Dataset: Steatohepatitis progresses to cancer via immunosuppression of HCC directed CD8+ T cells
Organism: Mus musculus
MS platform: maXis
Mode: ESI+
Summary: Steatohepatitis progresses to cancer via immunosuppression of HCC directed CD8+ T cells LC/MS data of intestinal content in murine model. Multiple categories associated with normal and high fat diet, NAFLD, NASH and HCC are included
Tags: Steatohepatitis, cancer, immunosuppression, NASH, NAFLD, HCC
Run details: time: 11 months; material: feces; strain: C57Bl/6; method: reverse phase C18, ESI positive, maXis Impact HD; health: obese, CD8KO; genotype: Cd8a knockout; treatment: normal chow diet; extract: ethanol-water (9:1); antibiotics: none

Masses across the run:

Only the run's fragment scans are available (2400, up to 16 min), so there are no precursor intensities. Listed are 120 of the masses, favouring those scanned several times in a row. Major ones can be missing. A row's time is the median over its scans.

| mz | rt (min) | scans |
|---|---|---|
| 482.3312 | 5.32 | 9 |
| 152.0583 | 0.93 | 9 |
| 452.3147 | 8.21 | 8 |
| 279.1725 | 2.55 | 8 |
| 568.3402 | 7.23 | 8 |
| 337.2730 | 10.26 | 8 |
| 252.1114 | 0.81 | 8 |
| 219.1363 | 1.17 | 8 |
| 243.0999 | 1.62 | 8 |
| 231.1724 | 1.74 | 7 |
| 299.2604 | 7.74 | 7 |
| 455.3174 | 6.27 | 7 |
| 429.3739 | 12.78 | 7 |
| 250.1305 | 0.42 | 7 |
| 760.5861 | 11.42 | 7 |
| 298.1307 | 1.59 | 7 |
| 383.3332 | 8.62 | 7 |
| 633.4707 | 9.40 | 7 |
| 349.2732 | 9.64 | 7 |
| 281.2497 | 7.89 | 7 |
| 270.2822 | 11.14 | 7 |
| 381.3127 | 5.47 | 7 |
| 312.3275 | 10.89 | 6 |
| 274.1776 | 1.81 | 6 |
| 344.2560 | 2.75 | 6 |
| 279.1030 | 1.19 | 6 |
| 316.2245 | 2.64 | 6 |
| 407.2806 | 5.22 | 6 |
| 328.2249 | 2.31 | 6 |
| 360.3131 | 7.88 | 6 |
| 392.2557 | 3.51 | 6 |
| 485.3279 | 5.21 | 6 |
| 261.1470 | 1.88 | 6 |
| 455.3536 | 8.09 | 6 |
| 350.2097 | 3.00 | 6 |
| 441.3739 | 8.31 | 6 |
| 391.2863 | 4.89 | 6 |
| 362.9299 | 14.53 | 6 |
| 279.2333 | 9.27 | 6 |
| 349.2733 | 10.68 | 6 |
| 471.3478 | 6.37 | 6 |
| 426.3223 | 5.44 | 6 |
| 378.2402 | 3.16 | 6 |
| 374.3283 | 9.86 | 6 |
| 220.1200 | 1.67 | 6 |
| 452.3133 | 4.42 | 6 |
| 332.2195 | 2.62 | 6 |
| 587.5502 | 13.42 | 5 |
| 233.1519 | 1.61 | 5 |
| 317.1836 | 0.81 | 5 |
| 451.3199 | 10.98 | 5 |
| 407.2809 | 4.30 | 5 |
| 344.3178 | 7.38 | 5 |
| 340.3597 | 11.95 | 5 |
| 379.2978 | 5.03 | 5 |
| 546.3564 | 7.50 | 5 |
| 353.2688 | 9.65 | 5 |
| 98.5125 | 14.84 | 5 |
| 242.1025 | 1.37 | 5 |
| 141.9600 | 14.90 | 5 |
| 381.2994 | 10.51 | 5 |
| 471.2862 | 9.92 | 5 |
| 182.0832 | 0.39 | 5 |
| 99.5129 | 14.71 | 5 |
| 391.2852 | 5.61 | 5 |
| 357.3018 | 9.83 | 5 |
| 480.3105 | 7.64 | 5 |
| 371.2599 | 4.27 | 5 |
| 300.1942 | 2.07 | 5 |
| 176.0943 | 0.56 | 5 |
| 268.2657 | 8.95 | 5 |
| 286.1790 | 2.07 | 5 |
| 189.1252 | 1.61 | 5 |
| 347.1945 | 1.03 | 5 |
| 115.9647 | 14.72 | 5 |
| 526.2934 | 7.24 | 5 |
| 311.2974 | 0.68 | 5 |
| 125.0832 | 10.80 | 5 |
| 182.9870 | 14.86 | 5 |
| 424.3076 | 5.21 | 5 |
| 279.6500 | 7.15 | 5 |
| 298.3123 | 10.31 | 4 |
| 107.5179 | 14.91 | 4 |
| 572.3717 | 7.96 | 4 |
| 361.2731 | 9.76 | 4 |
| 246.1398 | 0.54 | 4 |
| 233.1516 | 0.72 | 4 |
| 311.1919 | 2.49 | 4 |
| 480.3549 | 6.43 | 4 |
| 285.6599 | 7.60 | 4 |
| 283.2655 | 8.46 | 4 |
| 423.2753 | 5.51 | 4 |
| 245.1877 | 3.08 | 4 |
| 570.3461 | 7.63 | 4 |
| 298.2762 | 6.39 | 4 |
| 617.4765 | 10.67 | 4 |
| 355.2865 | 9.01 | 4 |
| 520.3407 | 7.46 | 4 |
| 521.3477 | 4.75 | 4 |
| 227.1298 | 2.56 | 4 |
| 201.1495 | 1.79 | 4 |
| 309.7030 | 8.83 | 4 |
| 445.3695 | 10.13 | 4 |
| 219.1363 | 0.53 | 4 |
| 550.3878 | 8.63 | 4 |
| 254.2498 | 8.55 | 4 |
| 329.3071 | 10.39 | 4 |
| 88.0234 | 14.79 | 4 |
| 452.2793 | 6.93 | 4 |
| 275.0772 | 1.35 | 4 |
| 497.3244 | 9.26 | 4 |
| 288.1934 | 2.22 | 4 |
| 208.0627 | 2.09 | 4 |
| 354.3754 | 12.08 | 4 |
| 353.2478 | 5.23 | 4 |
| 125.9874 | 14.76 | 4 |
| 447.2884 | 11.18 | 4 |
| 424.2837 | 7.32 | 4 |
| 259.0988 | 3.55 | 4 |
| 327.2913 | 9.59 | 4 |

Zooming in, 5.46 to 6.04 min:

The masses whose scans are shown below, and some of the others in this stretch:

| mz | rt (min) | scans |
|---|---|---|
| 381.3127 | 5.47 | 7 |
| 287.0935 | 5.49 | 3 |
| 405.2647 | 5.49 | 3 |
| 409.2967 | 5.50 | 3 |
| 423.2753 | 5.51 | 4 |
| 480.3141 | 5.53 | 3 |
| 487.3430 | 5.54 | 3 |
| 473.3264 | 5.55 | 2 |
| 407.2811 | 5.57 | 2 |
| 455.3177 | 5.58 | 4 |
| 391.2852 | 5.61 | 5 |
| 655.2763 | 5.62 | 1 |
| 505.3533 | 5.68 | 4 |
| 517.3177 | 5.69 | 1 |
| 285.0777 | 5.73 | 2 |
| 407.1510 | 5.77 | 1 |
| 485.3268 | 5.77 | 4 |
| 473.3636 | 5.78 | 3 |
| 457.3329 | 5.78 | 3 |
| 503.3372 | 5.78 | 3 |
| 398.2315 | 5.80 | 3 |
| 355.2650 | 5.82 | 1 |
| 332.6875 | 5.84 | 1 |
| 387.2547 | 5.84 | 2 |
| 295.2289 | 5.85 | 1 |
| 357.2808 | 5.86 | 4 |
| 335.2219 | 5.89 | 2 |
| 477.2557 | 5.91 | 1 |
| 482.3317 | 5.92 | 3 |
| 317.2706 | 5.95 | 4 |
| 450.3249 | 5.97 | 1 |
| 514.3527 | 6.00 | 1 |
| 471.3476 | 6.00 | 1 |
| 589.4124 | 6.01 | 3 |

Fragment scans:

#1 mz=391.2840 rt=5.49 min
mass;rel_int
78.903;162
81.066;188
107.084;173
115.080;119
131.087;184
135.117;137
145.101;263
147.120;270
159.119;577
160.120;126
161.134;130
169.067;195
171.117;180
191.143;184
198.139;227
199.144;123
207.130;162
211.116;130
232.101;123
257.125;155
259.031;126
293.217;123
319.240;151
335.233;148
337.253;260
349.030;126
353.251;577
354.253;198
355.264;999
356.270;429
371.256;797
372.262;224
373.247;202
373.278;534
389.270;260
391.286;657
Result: Tentative composition C24H39O4+. Possibly formed in the source.

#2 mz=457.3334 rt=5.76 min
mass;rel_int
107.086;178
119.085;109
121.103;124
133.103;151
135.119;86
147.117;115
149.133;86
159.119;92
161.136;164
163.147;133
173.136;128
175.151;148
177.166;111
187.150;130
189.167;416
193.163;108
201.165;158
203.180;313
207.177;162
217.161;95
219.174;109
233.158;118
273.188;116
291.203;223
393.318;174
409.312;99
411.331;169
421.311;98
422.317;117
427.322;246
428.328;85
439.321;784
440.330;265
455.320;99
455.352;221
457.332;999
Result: Likely formula C29H44O4 ([M+H]+, ion C29H45O4+).
Peaks: 107.086 = C8H11+ | 119.085 = C9H11+ | 121.103 = C9H13+ | 133.103 = C10H13+ | 135.119 = C10H15+ | 147.117 = C11H15+ | 149.133 = C11H17+ | 159.119 = C12H15+ | 163.147 = C12H19+ | 177.166 = C13H21+ | 187.150 = C14H19+ | 189.167 = C14H21+ | 201.165 = C15H21+ | 203.180 = C15H23+ | 207.177 = C14H23O+ | 217.161 = C15H21O+ | 219.174 = C15H23O+ | 233.158 = C15H21O2+ | 273.188 = C18H25O2+ | 393.318 = C28H41O+ | 409.312 = C28H41O2+ | 411.331 = C28H43O2+ | 421.311 = C29H41O2+ | 427.322 = C28H43O3+ | 439.321 = C29H43O3+ | 457.332 = precursor
Structure candidates for C29H44O4 [M+H]+, most likely first: 0.22 30-Norhederagenin, C=C1CCC2(C(=O)O)CCC3(C)C(=CCC4C5(C)CCC(O)C(C)(CO)C5CCC43C)C2C1 | 0.78 something else

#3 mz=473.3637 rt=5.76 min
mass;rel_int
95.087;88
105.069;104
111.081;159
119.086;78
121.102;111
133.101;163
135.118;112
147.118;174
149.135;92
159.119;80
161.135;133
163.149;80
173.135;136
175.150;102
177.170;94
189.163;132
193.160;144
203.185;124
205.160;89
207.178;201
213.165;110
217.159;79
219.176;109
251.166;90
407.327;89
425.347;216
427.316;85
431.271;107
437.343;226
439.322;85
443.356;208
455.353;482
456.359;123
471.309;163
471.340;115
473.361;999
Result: Likely formula C30H48O4 ([M+H]+, ion C30H49O4+).
Peaks: 95.087 = C7H11+ | 105.069 = C8H9+ | 111.081 = C7H11O+ | 119.086 = C9H11+ | 121.102 = C9H13+ | 133.101 = C10H13+ | 135.118 = C10H15+ | 147.118 = C11H15+ | 159.119 = C12H15+ | 161.135 = C12H17+ | 163.149 = C12H19+ | 173.135 = C13H17+ | 175.150 = C13H19+ | 189.163 = C14H21+ | 193.160 = C13H21O+ | 205.160 = C14H21O+ | 207.178 = C14H23O+ | 213.165 = C16H21+ | 217.159 = C15H21O+ | 219.176 = C15H23O+ | 251.166 = C15H23O3+ | 425.347 = C29H45O2+ | 437.343 = C30H45O2+ | 439.322 = C29H43O3+ | 443.356 = C29H47O3+ | 455.353 = C30H47O3+ | 473.361 = precursor
Structure candidates for C30H48O4 [M+H]+, most likely first: 0.05 CC1(C)CCC2(CO)CCC3(C)C(=CC(=O)C4C5(C)CCC(O)C(C)(CO)C5CCC43C)C2C1 | 0.04 Hederagenin, CC1(C)CCC2(C(=O)O)CCC3(C)C(=CCC4C5(C)CCC(O)C(C)(CO)C5CCC43C)C2C1 | 0.04 CC1(C)CCC23COC4(C=CC5C6(C)CCC(O)C(C)(CO)C6CCC5(C)C4(C)CC2O)C3C1 | 0.03 24-hydroxyursolic acid, CC1CCC2(C(=O)O)CCC3(C)C(=CCC4C5(C)CCC(O)C(C)(CO)C5CCC43C)C2C1C | 0.84 something else

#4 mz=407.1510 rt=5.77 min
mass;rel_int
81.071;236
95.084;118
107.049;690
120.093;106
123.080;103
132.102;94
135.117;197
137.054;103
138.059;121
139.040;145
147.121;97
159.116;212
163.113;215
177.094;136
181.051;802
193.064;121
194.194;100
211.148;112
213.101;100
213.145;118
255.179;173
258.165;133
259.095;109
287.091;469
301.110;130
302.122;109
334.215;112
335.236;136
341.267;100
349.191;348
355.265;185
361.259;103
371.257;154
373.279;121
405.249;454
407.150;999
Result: Tentative composition C24H23O6+.

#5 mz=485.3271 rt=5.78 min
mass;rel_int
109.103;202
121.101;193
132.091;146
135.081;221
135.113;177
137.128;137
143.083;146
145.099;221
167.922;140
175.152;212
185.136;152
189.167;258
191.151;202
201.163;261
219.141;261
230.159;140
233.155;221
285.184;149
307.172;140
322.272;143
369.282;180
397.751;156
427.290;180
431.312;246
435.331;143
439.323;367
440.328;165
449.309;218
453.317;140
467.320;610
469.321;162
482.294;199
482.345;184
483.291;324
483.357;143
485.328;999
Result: Tentative composition C30H45O5+.

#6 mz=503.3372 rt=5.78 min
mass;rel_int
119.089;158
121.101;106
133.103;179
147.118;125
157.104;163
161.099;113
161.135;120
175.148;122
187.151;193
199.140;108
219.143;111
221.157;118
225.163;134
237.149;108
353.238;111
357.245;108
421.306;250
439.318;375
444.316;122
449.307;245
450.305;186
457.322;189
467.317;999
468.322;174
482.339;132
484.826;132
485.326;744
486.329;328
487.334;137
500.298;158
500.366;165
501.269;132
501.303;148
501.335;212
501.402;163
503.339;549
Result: Composition C30H47O6+; not identified further. This scan alone may not settle the call.
Peaks: 121.101 = C9H13+ | 133.103 = C10H13+ | 147.118 = C11H15+ | 161.099 = C11H13O+ | 161.135 = C12H17+ | 175.148 = C13H19+ | 187.151 = C14H19+ | 221.157 = C14H21O2+ | 225.163 = C17H21+ | 237.149 = C14H21O3+ | 353.238 = C20H33O5+ | 357.245 = C23H33O3+ | 439.318 = C29H43O3+ | 449.307 = C30H41O3+ | 467.317 = C30H43O4+ | 485.326 = C30H45O5+ | 503.339 = precursor

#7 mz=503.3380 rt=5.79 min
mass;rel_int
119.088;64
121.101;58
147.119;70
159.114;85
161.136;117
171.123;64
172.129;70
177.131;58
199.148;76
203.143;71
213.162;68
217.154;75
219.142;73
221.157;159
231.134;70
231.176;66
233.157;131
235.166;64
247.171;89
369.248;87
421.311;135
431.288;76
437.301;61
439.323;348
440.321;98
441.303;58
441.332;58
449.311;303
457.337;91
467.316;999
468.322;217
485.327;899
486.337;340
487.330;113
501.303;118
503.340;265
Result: Likely formula C30H46O6 ([M+H]+, ion C30H47O6+). Likely class: Prenol lipids.
Peaks: 119.088 = C9H11+ | 121.101 = C9H13+ | 147.119 = C11H15+ | 199.148 = C15H19+ | 203.143 = C14H19O+ | 221.157 = C14H21O2+ | 231.176 = C16H23O+ | 233.157 = C15H21O2+ | 247.171 = C16H23O2+ | 369.248 = C24H33O3+ | 421.311 = C29H41O2+ | 439.323 = C29H43O3+ | 441.303 = C28H41O4+ | 449.311 = C30H41O3+ | 457.337 = C29H45O4+ | 467.316 = C30H43O4+ | 485.327 = C30H45O5+ | 503.340 = precursor

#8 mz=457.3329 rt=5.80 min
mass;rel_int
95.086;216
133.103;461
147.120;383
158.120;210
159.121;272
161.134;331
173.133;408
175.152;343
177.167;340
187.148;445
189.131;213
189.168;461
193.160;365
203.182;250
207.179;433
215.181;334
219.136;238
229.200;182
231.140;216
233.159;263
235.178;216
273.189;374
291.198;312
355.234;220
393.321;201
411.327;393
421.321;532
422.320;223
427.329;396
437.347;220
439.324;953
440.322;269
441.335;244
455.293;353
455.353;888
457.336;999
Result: Composition C29H45O4+; not identified further.

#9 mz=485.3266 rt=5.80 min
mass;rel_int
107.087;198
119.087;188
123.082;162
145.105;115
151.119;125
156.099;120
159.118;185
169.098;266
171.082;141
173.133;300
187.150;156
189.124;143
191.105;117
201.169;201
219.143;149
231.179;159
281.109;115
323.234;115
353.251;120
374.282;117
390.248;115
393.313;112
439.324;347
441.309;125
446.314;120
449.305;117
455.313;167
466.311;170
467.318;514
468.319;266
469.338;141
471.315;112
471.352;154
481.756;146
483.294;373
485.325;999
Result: Tentative composition C30H45O5+.

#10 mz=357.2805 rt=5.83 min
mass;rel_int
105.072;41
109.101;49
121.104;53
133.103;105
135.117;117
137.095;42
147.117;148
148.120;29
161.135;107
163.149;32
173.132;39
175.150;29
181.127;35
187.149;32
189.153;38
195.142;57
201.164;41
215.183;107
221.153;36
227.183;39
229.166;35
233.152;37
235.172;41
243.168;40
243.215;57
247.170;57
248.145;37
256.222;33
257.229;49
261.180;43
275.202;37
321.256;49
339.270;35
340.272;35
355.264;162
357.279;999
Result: Composition C24H37O2+; not identified further. Likely class: Steroids and steroid derivatives.
Peaks: 105.072 = C8H9+ | 109.101 = C8H13+ | 133.103 = C10H13+ | 135.117 = C10H15+ | 147.117 = C11H15+ | 161.135 = C12H17+ | 163.149 = C12H19+ | 173.132 = C13H17+ | 175.150 = C13H19+ | 187.149 = C14H19+ | 201.164 = C15H21+ | 215.183 = C16H23+ | 221.153 = C14H21O2+ | 227.183 = C17H23+ | 235.172 = C15H23O2+ | 247.170 = C16H23O2+ | 257.229 = C19H29+ | 275.202 = C18H27O2+ | 321.256 = C24H33+ | 339.270 = C24H35O+ | 357.279 = precursor

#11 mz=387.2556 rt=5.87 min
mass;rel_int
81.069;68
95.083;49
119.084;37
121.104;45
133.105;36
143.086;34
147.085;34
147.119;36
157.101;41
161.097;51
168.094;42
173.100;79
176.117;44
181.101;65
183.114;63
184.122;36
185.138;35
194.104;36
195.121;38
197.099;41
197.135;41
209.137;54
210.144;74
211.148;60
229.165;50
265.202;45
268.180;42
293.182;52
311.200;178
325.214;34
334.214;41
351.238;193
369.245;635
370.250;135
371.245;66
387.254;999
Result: Tentative composition C24H35O4+.
Peaks: 81.069 = C6H9+ | 119.084 = C9H11+ | 121.104 = C9H13+ | 143.086 = C11H11+ | 147.119 = C11H15+ | 157.101 = C12H13+ | 161.097 = C11H13O+ | 181.101 = C14H13+ | 197.099 = C14H13O+ | 197.135 = C15H17+ | 211.148 = C16H19+ | 311.200 = C21H27O2+ | 351.238 = C24H31O2+ | 369.245 = C24H33O3+ | 387.254 = precursor

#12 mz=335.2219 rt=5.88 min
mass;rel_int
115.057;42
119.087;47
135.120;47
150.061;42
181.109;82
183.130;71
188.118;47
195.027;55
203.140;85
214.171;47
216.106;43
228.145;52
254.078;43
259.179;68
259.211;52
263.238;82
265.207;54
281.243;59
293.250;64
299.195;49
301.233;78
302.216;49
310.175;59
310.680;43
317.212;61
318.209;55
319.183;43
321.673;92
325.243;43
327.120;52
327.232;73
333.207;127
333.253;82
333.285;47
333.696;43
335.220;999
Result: Tentative composition C20H31O4+. This scan alone may not settle the call.

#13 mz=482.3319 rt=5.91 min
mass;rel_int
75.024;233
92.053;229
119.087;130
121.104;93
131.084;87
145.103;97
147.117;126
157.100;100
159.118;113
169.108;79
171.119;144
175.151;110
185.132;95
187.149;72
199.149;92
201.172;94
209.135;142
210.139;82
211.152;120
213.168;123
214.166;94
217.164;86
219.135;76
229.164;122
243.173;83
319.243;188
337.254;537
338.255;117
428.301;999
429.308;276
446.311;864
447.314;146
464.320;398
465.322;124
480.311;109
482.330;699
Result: [M+H]+ of C27H47NO4S; a weak lead is CSCCNC(=O)CCC(C)C1CCC2C3C(O)CC4CC(O)CCC4(C)C3CC(O)C12C or something close to it.
Peaks: 92.053 = C3H10NS+ | 119.087 = C9H11+ | 145.103 = C11H13+ | 147.117 = C11H15+ | 159.118 = C12H15+ | 171.119 = C13H15+ | 185.132 = C14H17+ | 187.149 = C14H19+ | 199.149 = C15H19+ | 213.168 = C13H25S+ | 214.166 = C12H24NS+ | 217.164 = C12H25OS+ | 229.164 = C13H25OS+ | 243.173 = C17H23O+ | 319.243 = C24H31+ | 428.301 = C27H42NOS+ | 429.308 = C24H45O4S+ | 446.311 = C27H44NO2S+ | 464.320 = C27H46NO3S+ | 482.330 = precursor
Structure candidates for C27H47NO4S [M+H]+, most likely first: 0.41 CSCCNC(=O)CCC(C)C1CCC2C3C(O)CC4CC(O)CCC4(C)C3CC(O)C12C | 0.12 CSCCNC(=O)CCC(C)C1CCC2C3C(O)C(O)C4CC(O)CCC4(C)C3CCC12C | 0.47 something else

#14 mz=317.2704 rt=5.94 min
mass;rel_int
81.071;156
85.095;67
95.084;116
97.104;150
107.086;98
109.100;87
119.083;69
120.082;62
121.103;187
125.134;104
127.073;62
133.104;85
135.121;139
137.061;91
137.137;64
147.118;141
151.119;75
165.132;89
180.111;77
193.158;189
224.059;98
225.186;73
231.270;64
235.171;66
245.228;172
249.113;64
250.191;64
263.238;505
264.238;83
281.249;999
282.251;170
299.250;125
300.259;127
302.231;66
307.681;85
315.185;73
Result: Tentative composition C18H37O4+.
Peaks: 81.071 = C6H9+ | 95.084 = C7H11+ | 107.086 = C8H11+ | 109.100 = C8H13+ | 121.103 = C9H13+ | 125.134 = C9H17+ | 133.104 = C10H13+ | 147.118 = C11H15+ | 245.228 = C18H29+ | 263.238 = C18H31O+ | 281.249 = C18H33O2+
Structure candidates for C18H36O4 [M+H]+, most likely first: 0.26 9,10-Dihydroxystearic acid, CCCCCCCCC(O)C(O)CCCCCCCC(=O)O | 0.04 9,12-dihydroxy stearic acid, CCCCCCC(O)CCC(O)CCCCCCCC(=O)O | 0.03 3,18-dihydroxyoctadecanoate, O=C(O)CC(O)CCCCCCCCCCCCCCCO | 0.67 something else

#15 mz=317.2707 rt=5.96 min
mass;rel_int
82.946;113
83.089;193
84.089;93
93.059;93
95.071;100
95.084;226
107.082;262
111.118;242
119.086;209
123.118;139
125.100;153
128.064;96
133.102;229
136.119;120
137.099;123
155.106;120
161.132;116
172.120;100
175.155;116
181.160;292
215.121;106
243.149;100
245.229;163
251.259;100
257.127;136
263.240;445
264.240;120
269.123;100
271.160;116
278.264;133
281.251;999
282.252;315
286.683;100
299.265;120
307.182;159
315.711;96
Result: Tentative composition C18H37O4+.
Peaks: 95.084 = C7H11+ | 111.118 = C8H15+ | 119.086 = C9H11+ | 123.118 = C9H15+ | 133.102 = C10H13+ | 155.106 = C9H15O2+ | 161.132 = C12H17+ | 245.229 = C18H29+ | 263.240 = C18H31O+ | 281.251 = C18H33O2+

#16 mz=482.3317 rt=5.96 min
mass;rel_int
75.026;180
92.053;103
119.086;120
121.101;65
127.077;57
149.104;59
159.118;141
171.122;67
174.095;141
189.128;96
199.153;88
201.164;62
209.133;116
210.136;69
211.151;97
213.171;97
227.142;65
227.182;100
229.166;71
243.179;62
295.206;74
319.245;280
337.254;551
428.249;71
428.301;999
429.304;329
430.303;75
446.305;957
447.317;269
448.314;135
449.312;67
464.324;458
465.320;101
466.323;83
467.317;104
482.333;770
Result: [M+H]+ of C27H47NO4S; a weak lead is CSCCNC(=O)CCC(C)C1CCC2C3C(O)CC4CC(O)CCC4(C)C3CC(O)C12C or something close to it.
Peaks: 75.026 = C3H7S+ | 92.053 = C3H10NS+ | 119.086 = C9H11+ | 121.101 = C9H13+ | 127.077 = C7H11O2+ | 159.118 = C12H15+ | 171.122 = C10H19S+ | 174.095 = C8H16NOS+ | 189.128 = C13H17O+ | 199.153 = C12H23S+ | 201.164 = C15H21+ | 209.133 = C16H17+ | 213.171 = C13H25S+ | 227.142 = C16H19O+ | 337.254 = C24H33O+ | 428.301 = C27H42NOS+ | 464.324 = C27H46NO3S+ | 482.333 = precursor
Structure candidates for C27H47NO4S [M+H]+, most likely first: 0.41 CSCCNC(=O)CCC(C)C1CCC2C3C(O)CC4CC(O)CCC4(C)C3CC(O)C12C | 0.12 CSCCNC(=O)CCC(C)C1CCC2C3C(O)C(O)C4CC(O)CCC4(C)C3CCC12C | 0.47 something else

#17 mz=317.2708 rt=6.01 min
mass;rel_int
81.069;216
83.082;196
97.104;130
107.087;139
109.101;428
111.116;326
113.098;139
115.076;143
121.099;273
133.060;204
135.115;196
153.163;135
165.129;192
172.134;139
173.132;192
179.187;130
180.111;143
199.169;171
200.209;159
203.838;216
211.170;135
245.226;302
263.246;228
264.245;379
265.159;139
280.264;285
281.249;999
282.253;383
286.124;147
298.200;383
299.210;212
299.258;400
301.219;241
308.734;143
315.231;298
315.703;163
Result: Tentative composition C18H37O4+.

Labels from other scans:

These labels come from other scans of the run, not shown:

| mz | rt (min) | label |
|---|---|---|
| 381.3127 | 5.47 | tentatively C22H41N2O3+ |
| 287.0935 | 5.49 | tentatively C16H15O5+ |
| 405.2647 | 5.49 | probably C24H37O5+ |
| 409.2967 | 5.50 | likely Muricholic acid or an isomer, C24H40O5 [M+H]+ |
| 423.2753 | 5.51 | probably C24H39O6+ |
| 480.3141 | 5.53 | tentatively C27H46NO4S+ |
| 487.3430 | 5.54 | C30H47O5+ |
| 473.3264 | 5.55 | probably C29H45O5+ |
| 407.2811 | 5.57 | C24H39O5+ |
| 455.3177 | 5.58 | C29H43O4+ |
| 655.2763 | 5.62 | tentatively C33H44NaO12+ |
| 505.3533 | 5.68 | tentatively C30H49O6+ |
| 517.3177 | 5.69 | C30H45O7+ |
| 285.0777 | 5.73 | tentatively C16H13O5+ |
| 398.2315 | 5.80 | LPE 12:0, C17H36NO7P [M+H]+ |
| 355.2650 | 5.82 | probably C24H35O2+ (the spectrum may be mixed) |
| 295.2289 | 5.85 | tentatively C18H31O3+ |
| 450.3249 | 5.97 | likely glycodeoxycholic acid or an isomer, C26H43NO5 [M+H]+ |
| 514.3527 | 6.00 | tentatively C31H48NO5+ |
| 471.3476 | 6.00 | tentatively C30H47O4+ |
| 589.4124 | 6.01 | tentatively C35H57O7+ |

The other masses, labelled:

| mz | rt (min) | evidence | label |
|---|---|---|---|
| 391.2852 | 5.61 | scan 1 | tentatively C24H39O4+ |
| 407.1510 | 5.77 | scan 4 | tentatively C24H23O6+ |
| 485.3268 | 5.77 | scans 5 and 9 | tentatively C30H45O5+ |
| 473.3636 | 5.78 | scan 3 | probably C30H48O4 [M+H]+ |
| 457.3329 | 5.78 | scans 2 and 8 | probably C29H44O4 [M+H]+ |
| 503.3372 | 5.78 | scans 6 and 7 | probably C30H46O6 [M+H]+ |
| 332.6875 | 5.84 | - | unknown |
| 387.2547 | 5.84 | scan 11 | tentatively C24H35O4+ |
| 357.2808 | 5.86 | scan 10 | C24H37O2+ |
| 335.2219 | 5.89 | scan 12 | tentatively C20H31O4+ |
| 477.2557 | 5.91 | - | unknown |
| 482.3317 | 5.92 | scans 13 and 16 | tentatively CSCCNC(=O)CCC(C)C1CCC2C3C(O)CC4CC(O)CCC4(C)C3CC(O)C12C or an isomer, C27H47NO4S [M+H]+ |
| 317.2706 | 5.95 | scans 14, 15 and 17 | tentatively C18H37O4+ |